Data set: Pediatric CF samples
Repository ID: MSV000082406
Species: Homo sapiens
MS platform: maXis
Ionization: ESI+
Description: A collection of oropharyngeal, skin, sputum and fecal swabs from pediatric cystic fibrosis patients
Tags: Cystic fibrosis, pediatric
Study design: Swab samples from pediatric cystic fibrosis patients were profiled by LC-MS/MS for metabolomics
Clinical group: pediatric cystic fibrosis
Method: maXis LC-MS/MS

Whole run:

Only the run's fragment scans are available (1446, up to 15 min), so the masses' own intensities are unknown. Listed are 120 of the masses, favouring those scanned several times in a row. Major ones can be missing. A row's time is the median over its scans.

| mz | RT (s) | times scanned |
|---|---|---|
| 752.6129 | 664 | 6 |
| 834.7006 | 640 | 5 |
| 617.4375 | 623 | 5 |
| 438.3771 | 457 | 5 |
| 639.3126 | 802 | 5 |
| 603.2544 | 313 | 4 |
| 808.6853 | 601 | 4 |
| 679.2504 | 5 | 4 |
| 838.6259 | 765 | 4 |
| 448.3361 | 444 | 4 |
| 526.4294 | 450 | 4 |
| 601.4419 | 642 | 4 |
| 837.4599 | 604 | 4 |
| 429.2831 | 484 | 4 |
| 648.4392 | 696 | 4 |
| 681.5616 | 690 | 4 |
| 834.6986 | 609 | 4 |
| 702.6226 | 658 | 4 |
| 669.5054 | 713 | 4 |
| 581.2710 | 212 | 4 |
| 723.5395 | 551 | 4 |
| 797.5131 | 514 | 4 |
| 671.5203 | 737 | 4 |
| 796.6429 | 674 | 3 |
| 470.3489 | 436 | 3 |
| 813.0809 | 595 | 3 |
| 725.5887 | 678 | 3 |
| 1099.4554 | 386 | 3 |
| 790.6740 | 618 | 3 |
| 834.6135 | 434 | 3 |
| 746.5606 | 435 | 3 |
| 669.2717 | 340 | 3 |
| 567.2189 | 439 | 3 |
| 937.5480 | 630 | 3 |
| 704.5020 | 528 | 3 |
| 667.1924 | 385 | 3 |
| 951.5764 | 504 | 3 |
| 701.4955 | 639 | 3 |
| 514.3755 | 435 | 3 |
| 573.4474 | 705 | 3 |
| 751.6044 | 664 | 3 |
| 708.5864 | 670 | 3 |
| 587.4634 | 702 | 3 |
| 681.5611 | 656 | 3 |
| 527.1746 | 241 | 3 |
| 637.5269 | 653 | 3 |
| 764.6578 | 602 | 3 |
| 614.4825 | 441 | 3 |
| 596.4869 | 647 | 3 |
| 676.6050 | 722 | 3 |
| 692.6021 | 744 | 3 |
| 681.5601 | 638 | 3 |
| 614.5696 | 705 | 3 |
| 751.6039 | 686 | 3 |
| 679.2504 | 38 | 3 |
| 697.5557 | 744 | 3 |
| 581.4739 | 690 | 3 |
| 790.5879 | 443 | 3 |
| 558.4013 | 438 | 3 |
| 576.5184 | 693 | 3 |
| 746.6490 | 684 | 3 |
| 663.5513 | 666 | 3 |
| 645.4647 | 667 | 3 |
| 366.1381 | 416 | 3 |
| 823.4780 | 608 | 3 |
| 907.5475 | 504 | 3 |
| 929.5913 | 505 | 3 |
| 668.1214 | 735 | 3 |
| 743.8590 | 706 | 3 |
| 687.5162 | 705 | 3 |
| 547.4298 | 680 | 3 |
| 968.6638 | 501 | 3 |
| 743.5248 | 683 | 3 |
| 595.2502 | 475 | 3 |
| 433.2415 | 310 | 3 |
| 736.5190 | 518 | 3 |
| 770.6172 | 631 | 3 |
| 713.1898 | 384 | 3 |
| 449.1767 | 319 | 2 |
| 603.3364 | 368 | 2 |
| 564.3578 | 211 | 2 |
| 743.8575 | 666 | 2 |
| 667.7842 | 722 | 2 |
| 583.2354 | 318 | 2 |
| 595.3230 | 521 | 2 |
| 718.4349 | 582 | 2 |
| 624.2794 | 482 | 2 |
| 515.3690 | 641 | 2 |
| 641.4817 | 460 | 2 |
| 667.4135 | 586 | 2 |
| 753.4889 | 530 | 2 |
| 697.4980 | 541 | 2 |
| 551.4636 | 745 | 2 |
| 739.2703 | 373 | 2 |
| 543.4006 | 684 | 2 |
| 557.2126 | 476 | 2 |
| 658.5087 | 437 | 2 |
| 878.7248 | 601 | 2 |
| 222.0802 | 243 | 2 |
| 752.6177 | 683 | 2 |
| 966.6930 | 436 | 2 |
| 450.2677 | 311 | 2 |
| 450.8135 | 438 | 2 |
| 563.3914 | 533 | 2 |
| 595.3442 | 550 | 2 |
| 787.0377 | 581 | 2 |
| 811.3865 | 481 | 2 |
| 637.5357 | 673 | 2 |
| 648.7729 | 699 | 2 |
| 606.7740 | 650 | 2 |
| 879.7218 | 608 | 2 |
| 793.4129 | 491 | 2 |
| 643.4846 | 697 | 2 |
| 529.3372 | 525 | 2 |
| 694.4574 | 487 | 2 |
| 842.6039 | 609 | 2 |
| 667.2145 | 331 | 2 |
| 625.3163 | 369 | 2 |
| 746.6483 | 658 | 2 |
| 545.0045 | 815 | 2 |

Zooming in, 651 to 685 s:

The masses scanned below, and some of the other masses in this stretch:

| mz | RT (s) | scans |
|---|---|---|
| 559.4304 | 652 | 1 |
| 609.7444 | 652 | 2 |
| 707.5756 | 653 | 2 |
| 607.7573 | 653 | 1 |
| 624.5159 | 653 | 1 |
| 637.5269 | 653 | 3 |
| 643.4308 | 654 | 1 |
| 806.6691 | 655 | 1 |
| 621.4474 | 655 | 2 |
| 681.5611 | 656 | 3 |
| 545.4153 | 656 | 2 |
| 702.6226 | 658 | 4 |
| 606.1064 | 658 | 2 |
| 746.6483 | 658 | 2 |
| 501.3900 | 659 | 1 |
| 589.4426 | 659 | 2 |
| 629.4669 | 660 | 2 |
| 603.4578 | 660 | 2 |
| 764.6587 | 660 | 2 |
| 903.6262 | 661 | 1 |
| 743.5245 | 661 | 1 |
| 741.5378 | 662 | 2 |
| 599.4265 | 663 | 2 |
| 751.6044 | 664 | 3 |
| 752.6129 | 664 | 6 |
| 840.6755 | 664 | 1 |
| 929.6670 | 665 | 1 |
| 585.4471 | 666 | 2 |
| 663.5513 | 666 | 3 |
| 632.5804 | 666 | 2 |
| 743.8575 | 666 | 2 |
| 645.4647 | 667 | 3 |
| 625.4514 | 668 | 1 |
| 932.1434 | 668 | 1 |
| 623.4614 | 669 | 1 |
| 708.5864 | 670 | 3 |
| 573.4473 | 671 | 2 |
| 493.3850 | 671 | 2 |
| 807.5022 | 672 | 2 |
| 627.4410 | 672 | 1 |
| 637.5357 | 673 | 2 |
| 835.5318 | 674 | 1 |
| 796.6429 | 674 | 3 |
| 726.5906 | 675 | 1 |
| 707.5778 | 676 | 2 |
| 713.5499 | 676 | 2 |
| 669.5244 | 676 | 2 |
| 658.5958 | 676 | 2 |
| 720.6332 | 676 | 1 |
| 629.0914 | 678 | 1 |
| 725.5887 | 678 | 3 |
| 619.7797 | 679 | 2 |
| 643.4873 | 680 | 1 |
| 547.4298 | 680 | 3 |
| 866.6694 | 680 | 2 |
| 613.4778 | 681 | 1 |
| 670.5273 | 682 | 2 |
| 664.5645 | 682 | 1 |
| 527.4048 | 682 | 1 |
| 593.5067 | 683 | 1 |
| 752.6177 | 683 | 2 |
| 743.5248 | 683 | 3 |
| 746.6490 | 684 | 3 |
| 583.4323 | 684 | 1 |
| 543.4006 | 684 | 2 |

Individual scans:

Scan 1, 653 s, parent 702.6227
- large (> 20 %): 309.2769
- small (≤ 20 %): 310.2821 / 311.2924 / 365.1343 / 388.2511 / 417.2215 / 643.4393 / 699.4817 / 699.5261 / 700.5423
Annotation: Tentative composition C41H84NO7+. This ion alone may not settle the call.
Assigned peaks:
309.2769 C20H37O2+
311.2924 C20H39O2+

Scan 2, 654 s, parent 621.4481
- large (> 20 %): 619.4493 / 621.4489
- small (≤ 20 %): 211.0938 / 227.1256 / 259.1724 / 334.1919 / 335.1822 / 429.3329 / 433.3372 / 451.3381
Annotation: Tentative composition C38H62NaO5+. This ion alone may not settle the call.

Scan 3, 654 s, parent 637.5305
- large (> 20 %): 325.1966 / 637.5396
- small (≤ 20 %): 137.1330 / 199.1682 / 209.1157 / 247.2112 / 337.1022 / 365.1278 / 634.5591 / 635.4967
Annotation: Not annotated.

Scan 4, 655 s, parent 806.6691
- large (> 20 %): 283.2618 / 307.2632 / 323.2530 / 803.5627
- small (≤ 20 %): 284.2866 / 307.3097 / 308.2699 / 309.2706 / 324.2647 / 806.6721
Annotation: No confident match or formula.

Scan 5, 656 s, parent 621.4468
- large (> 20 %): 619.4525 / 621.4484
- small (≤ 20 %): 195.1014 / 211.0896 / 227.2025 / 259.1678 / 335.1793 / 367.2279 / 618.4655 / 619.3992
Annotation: Tentative composition C38H62NaO5+. This ion alone may not settle the call.

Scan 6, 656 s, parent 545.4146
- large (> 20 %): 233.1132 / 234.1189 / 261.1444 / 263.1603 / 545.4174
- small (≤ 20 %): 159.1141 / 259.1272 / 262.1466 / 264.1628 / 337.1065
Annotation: Likely formula C32H58O5 ([M+Na]+, ion C32H58NaO5+). A better scan would help confirm this.
Assigned peaks:
233.1132 C12H18NaO3+
261.1444 C14H22NaO3+
263.1603 C14H24NaO3+
545.4174 precursor

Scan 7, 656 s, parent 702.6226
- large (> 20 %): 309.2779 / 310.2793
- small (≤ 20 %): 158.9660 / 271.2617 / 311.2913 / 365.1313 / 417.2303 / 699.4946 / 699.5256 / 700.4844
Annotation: Tentative composition C41H84NO7+.
Assigned peaks:
309.2779 C20H37O2+

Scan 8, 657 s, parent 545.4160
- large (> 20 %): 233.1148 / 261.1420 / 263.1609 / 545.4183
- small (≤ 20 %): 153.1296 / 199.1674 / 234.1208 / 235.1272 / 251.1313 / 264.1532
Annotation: Likely formula C32H58O5 ([M+Na]+, ion C32H58NaO5+). A better scan would help confirm this.
Assigned peaks:
233.1148 C12H18NaO3+
263.1609 C14H24NaO3+
545.4183 precursor

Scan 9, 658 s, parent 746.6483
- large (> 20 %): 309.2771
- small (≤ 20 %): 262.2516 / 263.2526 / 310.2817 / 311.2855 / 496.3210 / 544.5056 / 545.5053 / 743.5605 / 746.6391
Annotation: Tentative composition C43H88NO8+. This ion alone may not settle the call.
Assigned peaks:
262.2516 C18H32N+
309.2771 C20H37O2+

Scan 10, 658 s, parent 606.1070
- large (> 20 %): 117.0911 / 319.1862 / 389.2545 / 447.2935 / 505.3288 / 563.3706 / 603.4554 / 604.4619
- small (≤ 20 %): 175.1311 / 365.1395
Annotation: Fragments with one fitting formula: 117.0911 C6H13O2+.

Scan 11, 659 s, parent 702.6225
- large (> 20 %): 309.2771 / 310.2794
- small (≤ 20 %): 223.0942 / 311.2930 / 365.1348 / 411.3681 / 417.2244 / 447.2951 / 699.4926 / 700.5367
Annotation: Tentative composition C41H84NO7+.
Assigned peaks:
309.2771 C20H37O2+
311.2930 C20H39O2+

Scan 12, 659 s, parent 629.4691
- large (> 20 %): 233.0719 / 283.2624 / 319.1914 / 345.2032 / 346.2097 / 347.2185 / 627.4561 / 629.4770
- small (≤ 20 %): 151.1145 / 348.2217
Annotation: No annotation.

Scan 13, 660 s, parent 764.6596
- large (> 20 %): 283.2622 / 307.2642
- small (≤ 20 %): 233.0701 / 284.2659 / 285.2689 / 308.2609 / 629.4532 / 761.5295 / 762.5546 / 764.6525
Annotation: Tentative composition C43H90NO9+. A better scan would help confirm this.
Assigned peaks:
283.2622 C18H35O2+
764.6525 precursor
Ranked candidates for C43H86O9 [M+NH4]+:
CCCCCCCCCCCCCCCC(=O)OCCOCCOCCOCCOCCOCCOCCOCCCCCCCCCCCCC (34%)
something else (66%)

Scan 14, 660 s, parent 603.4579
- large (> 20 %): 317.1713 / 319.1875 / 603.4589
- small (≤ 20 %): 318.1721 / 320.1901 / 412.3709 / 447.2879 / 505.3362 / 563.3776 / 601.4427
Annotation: Tentative composition C35H64NaO6+.
Assigned peaks:
317.1713 C17H26NaO4+
319.1875 C17H28NaO4+
603.4589 precursor
Ranked candidates for C35H64O6 [M+Na]+:
Giganin, CCCCCCCCCCCCCCC(O)C(O)CCC=CCCC(O)CCCCCC(O)CC1=CC(C)OC1=O (10%)
Murisolin, CCCCCCCCCCCCC(O)C1CCC(C(O)CCCCCCCCCCC(O)CC2=CC(C)OC2=O)O1 (5%)
CCCCCCCCCCCCCCC(O)C1CC(O)C(CCCCCCCCCC(O)CC2=CC(C)OC2=O)O1 (4%)
Corossoline, CCCCCCCCCCCCC(O)C1CCC(C(O)CCCCC(O)CCCCCCCC2=CC(C)OC2=O)O1 (4%)
Longifolicin, CCCCCCCCCCCCCCC(O)C1CCC(C(O)CCC(O)CCCCCCCC2=CC(C)OC2=O)O1 (3%)
something else (74%)

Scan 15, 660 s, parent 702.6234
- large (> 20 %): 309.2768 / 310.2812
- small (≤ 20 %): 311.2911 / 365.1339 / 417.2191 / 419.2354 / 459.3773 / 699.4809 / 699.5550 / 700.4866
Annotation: Tentative composition C41H84NO7+.
Assigned peaks:
309.2768 C20H37O2+

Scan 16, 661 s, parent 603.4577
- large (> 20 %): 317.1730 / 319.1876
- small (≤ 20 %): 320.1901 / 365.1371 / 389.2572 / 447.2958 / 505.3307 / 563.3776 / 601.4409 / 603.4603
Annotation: Tentative composition C35H64NaO6+.
Assigned peaks:
319.1876 C17H28NaO4+
603.4603 precursor
Ranked candidates for C35H64O6 [M+Na]+:
Giganin, CCCCCCCCCCCCCCC(O)C(O)CCC=CCCC(O)CCCCCC(O)CC1=CC(C)OC1=O (10%)
Murisolin, CCCCCCCCCCCCC(O)C1CCC(C(O)CCCCCCCCCCC(O)CC2=CC(C)OC2=O)O1 (5%)
CCCCCCCCCCCCCCC(O)C1CC(O)C(CCCCCCCCCC(O)CC2=CC(C)OC2=O)O1 (4%)
Corossoline, CCCCCCCCCCCCC(O)C1CCC(C(O)CCCCC(O)CCCCCCCC2=CC(C)OC2=O)O1 (4%)
Longifolicin, CCCCCCCCCCCCCCC(O)C1CCC(C(O)CCC(O)CCCCCCCC2=CC(C)OC2=O)O1 (3%)
something else (74%)

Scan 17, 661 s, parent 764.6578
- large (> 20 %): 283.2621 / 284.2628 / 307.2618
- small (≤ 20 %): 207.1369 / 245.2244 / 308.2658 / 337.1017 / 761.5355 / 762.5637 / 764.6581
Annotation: Tentative composition C43H90NO9+.
Assigned peaks:
207.1369 C13H19O2+
283.2621 C18H35O2+
307.2618 C20H35O2+
764.6581 precursor
Ranked candidates for C43H86O9 [M+NH4]+:
CCCCCCCCCCCCCCCC(=O)OCCOCCOCCOCCOCCOCCOCCOCCCCCCCCCCCCC (48%)
something else (52%)

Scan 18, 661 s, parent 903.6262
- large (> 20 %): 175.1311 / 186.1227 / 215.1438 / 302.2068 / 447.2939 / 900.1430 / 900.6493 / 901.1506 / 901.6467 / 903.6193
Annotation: No annotation.

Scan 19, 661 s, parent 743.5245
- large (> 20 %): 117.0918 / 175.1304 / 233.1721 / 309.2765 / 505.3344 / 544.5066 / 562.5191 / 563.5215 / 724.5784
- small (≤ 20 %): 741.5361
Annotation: No confident match or formula.

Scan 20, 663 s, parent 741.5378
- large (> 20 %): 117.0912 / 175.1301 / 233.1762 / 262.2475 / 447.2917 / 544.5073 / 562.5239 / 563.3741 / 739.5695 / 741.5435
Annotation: Fragments with one fitting formula: 117.0912 C6H13O2+.

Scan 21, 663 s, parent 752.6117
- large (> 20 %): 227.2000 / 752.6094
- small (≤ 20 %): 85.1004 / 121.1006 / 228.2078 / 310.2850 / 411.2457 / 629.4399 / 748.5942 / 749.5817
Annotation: Fragments with one fitting formula: 121.1006 C9H13+, 85.1004 C6H13+.

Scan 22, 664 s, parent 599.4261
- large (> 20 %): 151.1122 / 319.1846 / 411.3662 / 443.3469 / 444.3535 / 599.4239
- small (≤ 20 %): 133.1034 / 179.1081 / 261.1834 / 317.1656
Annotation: Tentative composition C37H59O6+. A better scan would help confirm this. Much of the strong signal is not assigned to this ion.

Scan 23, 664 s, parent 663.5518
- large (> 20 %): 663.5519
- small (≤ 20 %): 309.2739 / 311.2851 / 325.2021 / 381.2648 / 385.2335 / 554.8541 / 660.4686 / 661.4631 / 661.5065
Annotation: Tentative composition C41H75O6+. A better scan would help confirm this.

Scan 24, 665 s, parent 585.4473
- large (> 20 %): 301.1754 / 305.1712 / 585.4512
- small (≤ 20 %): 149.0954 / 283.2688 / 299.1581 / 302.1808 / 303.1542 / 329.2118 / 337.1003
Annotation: Tentative composition C37H61O5+. A better scan would help confirm this. Much of the strong signal is not assigned to this ion.

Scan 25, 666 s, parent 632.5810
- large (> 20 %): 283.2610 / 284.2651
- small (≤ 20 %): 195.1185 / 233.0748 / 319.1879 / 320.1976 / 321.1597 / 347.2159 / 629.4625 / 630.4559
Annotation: [M+NH4]+ of C37H74O6; a weak lead is CCCCCCCCCCCCCCCC(=O)OCCOCCOCCOCCOCCCCCCCCCCCCC or something close to it. Class: Fatty Acyls. A better scan would help confirm this.
Assigned peaks:
283.2610 C18H35O2+
Ranked candidates for C37H74O6 [M+NH4]+:
CCCCCCCCCCCCCCCC(=O)OCCOCCOCCOCCOCCCCCCCCCCCCC (36%)
something else (64%)

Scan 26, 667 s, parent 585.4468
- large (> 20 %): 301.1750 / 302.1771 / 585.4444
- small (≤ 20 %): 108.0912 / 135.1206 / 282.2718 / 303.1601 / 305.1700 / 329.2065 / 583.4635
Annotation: Tentative composition C37H61O5+. A better scan would help confirm this. Much of the strong signal is not assigned to this ion.

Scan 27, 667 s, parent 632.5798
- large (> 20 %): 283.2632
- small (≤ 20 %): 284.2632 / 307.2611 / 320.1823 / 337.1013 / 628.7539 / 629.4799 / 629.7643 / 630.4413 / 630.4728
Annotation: [M+NH4]+ of C37H74O6; a weak lead is CCCCCCCCCCCCCCCC(=O)OCCOCCOCCOCCOCCCCCCCCCCCCC or something close to it. A better scan would help confirm this.
Assigned peaks:
283.2632 C18H35O2+
307.2611 C20H35O2+
Ranked candidates for C37H74O6 [M+NH4]+:
CCCCCCCCCCCCCCCC(=O)OCCOCCOCCOCCOCCCCCCCCCCCCC (36%)
something else (64%)

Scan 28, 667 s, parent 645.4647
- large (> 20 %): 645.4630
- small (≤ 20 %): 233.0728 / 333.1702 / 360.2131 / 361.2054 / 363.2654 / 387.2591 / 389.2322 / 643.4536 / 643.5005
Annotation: No annotation.

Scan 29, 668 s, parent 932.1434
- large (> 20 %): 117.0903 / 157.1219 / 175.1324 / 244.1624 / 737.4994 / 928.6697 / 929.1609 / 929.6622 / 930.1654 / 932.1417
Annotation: Fragments with one fitting formula: 157.1219 C9H17O2+.

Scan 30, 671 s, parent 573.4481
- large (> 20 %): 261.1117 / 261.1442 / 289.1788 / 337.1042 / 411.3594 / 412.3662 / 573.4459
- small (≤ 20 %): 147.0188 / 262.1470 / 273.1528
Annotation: The ion is C36H61O5+. A better scan would help confirm this.
Assigned peaks:
261.1117 C15H17O4+
289.1788 C18H25O3+
411.3594 C29H47O+
573.4459 precursor

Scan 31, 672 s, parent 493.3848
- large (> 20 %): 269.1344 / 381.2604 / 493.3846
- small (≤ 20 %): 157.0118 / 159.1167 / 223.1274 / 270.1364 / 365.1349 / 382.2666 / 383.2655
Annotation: Likely formula C28H54O5 ([M+Na]+, ion C28H54NaO5+).
Assigned peaks:
269.1344 C12H22NaO5+
381.2604 C20H38NaO5+
493.3846 precursor
Ranked candidates for C28H54O5 [M+Na]+:
2-ethylhexyl 6-[6-(2-ethylhexoxy)-6-oxohexoxy]hexanoate, CCCCC(CC)COC(=O)CCCCCOCCCCCC(=O)OCC(CC)CCCC (21%)
CCCCC(CC)COC(=O)CC(OCC(CC)CCCC)C(=O)OCC(CC)CCCC (in silico) (3%)
something else (76%)

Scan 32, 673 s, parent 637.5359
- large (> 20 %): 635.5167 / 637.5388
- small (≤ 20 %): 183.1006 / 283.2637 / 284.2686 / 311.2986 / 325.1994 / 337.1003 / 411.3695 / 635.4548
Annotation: Tentative composition C39H73O6+. A better scan would help confirm this.

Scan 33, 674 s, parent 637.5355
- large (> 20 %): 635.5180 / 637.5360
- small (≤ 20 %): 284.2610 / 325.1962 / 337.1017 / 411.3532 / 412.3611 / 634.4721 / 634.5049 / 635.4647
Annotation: Tentative composition C39H73O6+. A better scan would help confirm this.

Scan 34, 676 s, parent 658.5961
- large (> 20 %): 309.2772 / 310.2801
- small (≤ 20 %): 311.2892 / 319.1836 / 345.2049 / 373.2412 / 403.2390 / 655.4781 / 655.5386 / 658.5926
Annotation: Candidate ion formulas, none certain: C39H80NO6+, score 0.30.

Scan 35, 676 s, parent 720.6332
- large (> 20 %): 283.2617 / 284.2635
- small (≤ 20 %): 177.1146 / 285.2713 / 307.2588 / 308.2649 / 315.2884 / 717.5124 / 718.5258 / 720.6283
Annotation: [M+NH4]+ of C41H82O8; a weak lead is CCCCCCCCCCCCCCCC(=O)OCCOCCOCCOCCOCCOCCOCCCCCCCCCCCCC or something close to it.
Assigned peaks:
283.2617 C18H35O2+
720.6283 precursor

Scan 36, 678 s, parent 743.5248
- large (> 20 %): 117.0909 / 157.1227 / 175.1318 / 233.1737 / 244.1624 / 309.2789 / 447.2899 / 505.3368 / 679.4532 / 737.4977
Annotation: Fragments with one fitting formula: 157.1227 C9H17O2+, 117.0909 C6H13O2+.

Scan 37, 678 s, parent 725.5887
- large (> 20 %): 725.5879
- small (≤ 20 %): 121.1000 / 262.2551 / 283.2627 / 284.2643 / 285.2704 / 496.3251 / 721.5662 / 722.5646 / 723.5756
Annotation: Appears at about the same time as scan 35, and together they fit one molecule, C41H82O8, as [M+NH4]+ there and [M+Na]+ here. The ion is then C41H82NaO8+.

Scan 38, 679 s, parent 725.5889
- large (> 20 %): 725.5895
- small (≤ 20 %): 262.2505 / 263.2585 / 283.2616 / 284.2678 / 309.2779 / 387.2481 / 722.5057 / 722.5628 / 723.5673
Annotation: Elutes with scan 35, and together they fit one molecule, C41H82O8, as [M+NH4]+ there and [M+Na]+ here. The ion is then C41H82NaO8+.

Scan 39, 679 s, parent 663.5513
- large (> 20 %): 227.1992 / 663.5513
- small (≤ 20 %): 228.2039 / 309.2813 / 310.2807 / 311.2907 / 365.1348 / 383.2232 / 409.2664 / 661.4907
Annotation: Tentative composition C41H75O6+. A better scan would help confirm this.
Assigned peaks:
227.1992 C14H27O2+
663.5513 precursor

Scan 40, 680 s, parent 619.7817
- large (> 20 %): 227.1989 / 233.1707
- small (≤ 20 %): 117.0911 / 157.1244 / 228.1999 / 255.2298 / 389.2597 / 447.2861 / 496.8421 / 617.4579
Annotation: Fragments with one fitting formula: 117.0911 C6H13O2+.

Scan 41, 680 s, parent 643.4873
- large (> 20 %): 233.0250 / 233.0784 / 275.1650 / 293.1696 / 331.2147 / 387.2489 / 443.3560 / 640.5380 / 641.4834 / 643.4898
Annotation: Tentative composition C38H68NaO6+. A better scan would help confirm this.

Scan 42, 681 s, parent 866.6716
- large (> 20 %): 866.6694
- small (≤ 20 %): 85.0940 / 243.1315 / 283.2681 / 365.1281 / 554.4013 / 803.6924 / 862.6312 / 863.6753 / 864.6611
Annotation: Tentative composition C48H93NNaO10+. This ion alone may not settle the call.

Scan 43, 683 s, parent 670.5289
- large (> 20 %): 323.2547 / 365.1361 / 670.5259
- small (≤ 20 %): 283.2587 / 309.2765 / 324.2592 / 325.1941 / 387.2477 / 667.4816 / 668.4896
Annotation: Not annotated.

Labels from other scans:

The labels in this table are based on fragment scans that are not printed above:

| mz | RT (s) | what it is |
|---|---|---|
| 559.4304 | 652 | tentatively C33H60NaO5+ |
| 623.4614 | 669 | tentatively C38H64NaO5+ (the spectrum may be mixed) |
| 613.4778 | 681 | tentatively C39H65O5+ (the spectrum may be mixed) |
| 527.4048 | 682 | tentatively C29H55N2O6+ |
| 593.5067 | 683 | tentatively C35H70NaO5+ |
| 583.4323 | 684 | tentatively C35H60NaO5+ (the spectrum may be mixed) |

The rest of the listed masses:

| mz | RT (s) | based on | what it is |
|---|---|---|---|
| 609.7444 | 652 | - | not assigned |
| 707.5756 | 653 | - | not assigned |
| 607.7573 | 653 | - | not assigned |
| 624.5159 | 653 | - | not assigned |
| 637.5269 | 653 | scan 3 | not assigned |
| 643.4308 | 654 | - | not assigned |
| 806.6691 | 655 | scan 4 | not assigned |
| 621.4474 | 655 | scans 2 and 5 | tentatively C38H62NaO5+ |
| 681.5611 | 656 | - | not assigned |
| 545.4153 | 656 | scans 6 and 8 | probably C32H58O5 [M+Na]+ |
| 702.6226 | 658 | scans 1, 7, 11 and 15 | tentatively C41H84NO7+ |
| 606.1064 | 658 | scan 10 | not assigned |
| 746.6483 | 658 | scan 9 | tentatively C43H88NO8+ |
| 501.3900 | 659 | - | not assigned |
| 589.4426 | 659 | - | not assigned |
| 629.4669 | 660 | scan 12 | not assigned |
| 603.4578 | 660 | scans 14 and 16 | tentatively C35H64NaO6+ |
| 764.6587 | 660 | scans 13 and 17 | tentatively C43H90NO9+ |
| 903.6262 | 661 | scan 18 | not assigned |
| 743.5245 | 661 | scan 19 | not assigned |
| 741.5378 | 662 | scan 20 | not assigned |
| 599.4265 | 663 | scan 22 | tentatively C37H59O6+ (the spectrum may be mixed) |
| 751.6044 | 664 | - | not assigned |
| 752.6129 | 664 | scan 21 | not assigned |
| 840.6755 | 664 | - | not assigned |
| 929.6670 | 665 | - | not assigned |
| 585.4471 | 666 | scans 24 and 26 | tentatively C37H61O5+ (the spectrum may be mixed) |
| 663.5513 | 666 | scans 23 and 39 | tentatively C41H75O6+ |
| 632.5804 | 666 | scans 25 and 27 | tentatively CCCCCCCCCCCCCCCC(=O)OCCOCCOCCOCCOCCCCCCCCCCCCC or an isomer, C37H74O6 [M+NH4]+, usually a lab contaminant |
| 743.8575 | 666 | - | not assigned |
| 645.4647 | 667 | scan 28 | not assigned |
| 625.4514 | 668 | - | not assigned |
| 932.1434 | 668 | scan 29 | not assigned |
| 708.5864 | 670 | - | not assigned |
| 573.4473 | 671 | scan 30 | probably C36H61O5+ |
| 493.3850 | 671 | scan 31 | probably C28H54O5 [M+Na]+ |
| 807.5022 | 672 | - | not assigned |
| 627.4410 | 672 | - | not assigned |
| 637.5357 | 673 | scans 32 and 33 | tentatively C39H73O6+ |
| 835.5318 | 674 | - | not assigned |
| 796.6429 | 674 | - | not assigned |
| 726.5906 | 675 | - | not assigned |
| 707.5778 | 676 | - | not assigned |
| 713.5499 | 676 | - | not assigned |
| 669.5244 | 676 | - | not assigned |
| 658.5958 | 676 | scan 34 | not assigned |
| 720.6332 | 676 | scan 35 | tentatively CCCCCCCCCCCCCCCC(=O)OCCOCCOCCOCCOCCOCCOCCCCCCCCCCCCC or an isomer, C41H82O8 [M+NH4]+, usually a lab contaminant |
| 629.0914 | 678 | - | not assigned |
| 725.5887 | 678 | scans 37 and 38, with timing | probably [M+Na]+ of the molecule that gives 720.6332 (C41H82O8), usually a lab contaminant |
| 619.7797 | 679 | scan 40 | not assigned |
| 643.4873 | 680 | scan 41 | tentatively C38H68NaO6+ |
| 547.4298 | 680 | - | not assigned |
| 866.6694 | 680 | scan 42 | tentatively C48H93NNaO10+ |
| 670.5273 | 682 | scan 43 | not assigned |
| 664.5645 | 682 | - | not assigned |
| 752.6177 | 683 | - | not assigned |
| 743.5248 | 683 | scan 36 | not assigned |
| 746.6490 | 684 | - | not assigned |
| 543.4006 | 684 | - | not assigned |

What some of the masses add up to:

- At 676 s, 2 masses probably come from one molecule, tentatively CCCCCCCCCCCCCCCC(=O)OCCOCCOCCOCCOCCOCCOCCCCCCCCCCCCC or an isomer (C41H82O8), usually a lab contaminant: 720.6332 [M+NH4]+ and 725.5887 [M+Na]+.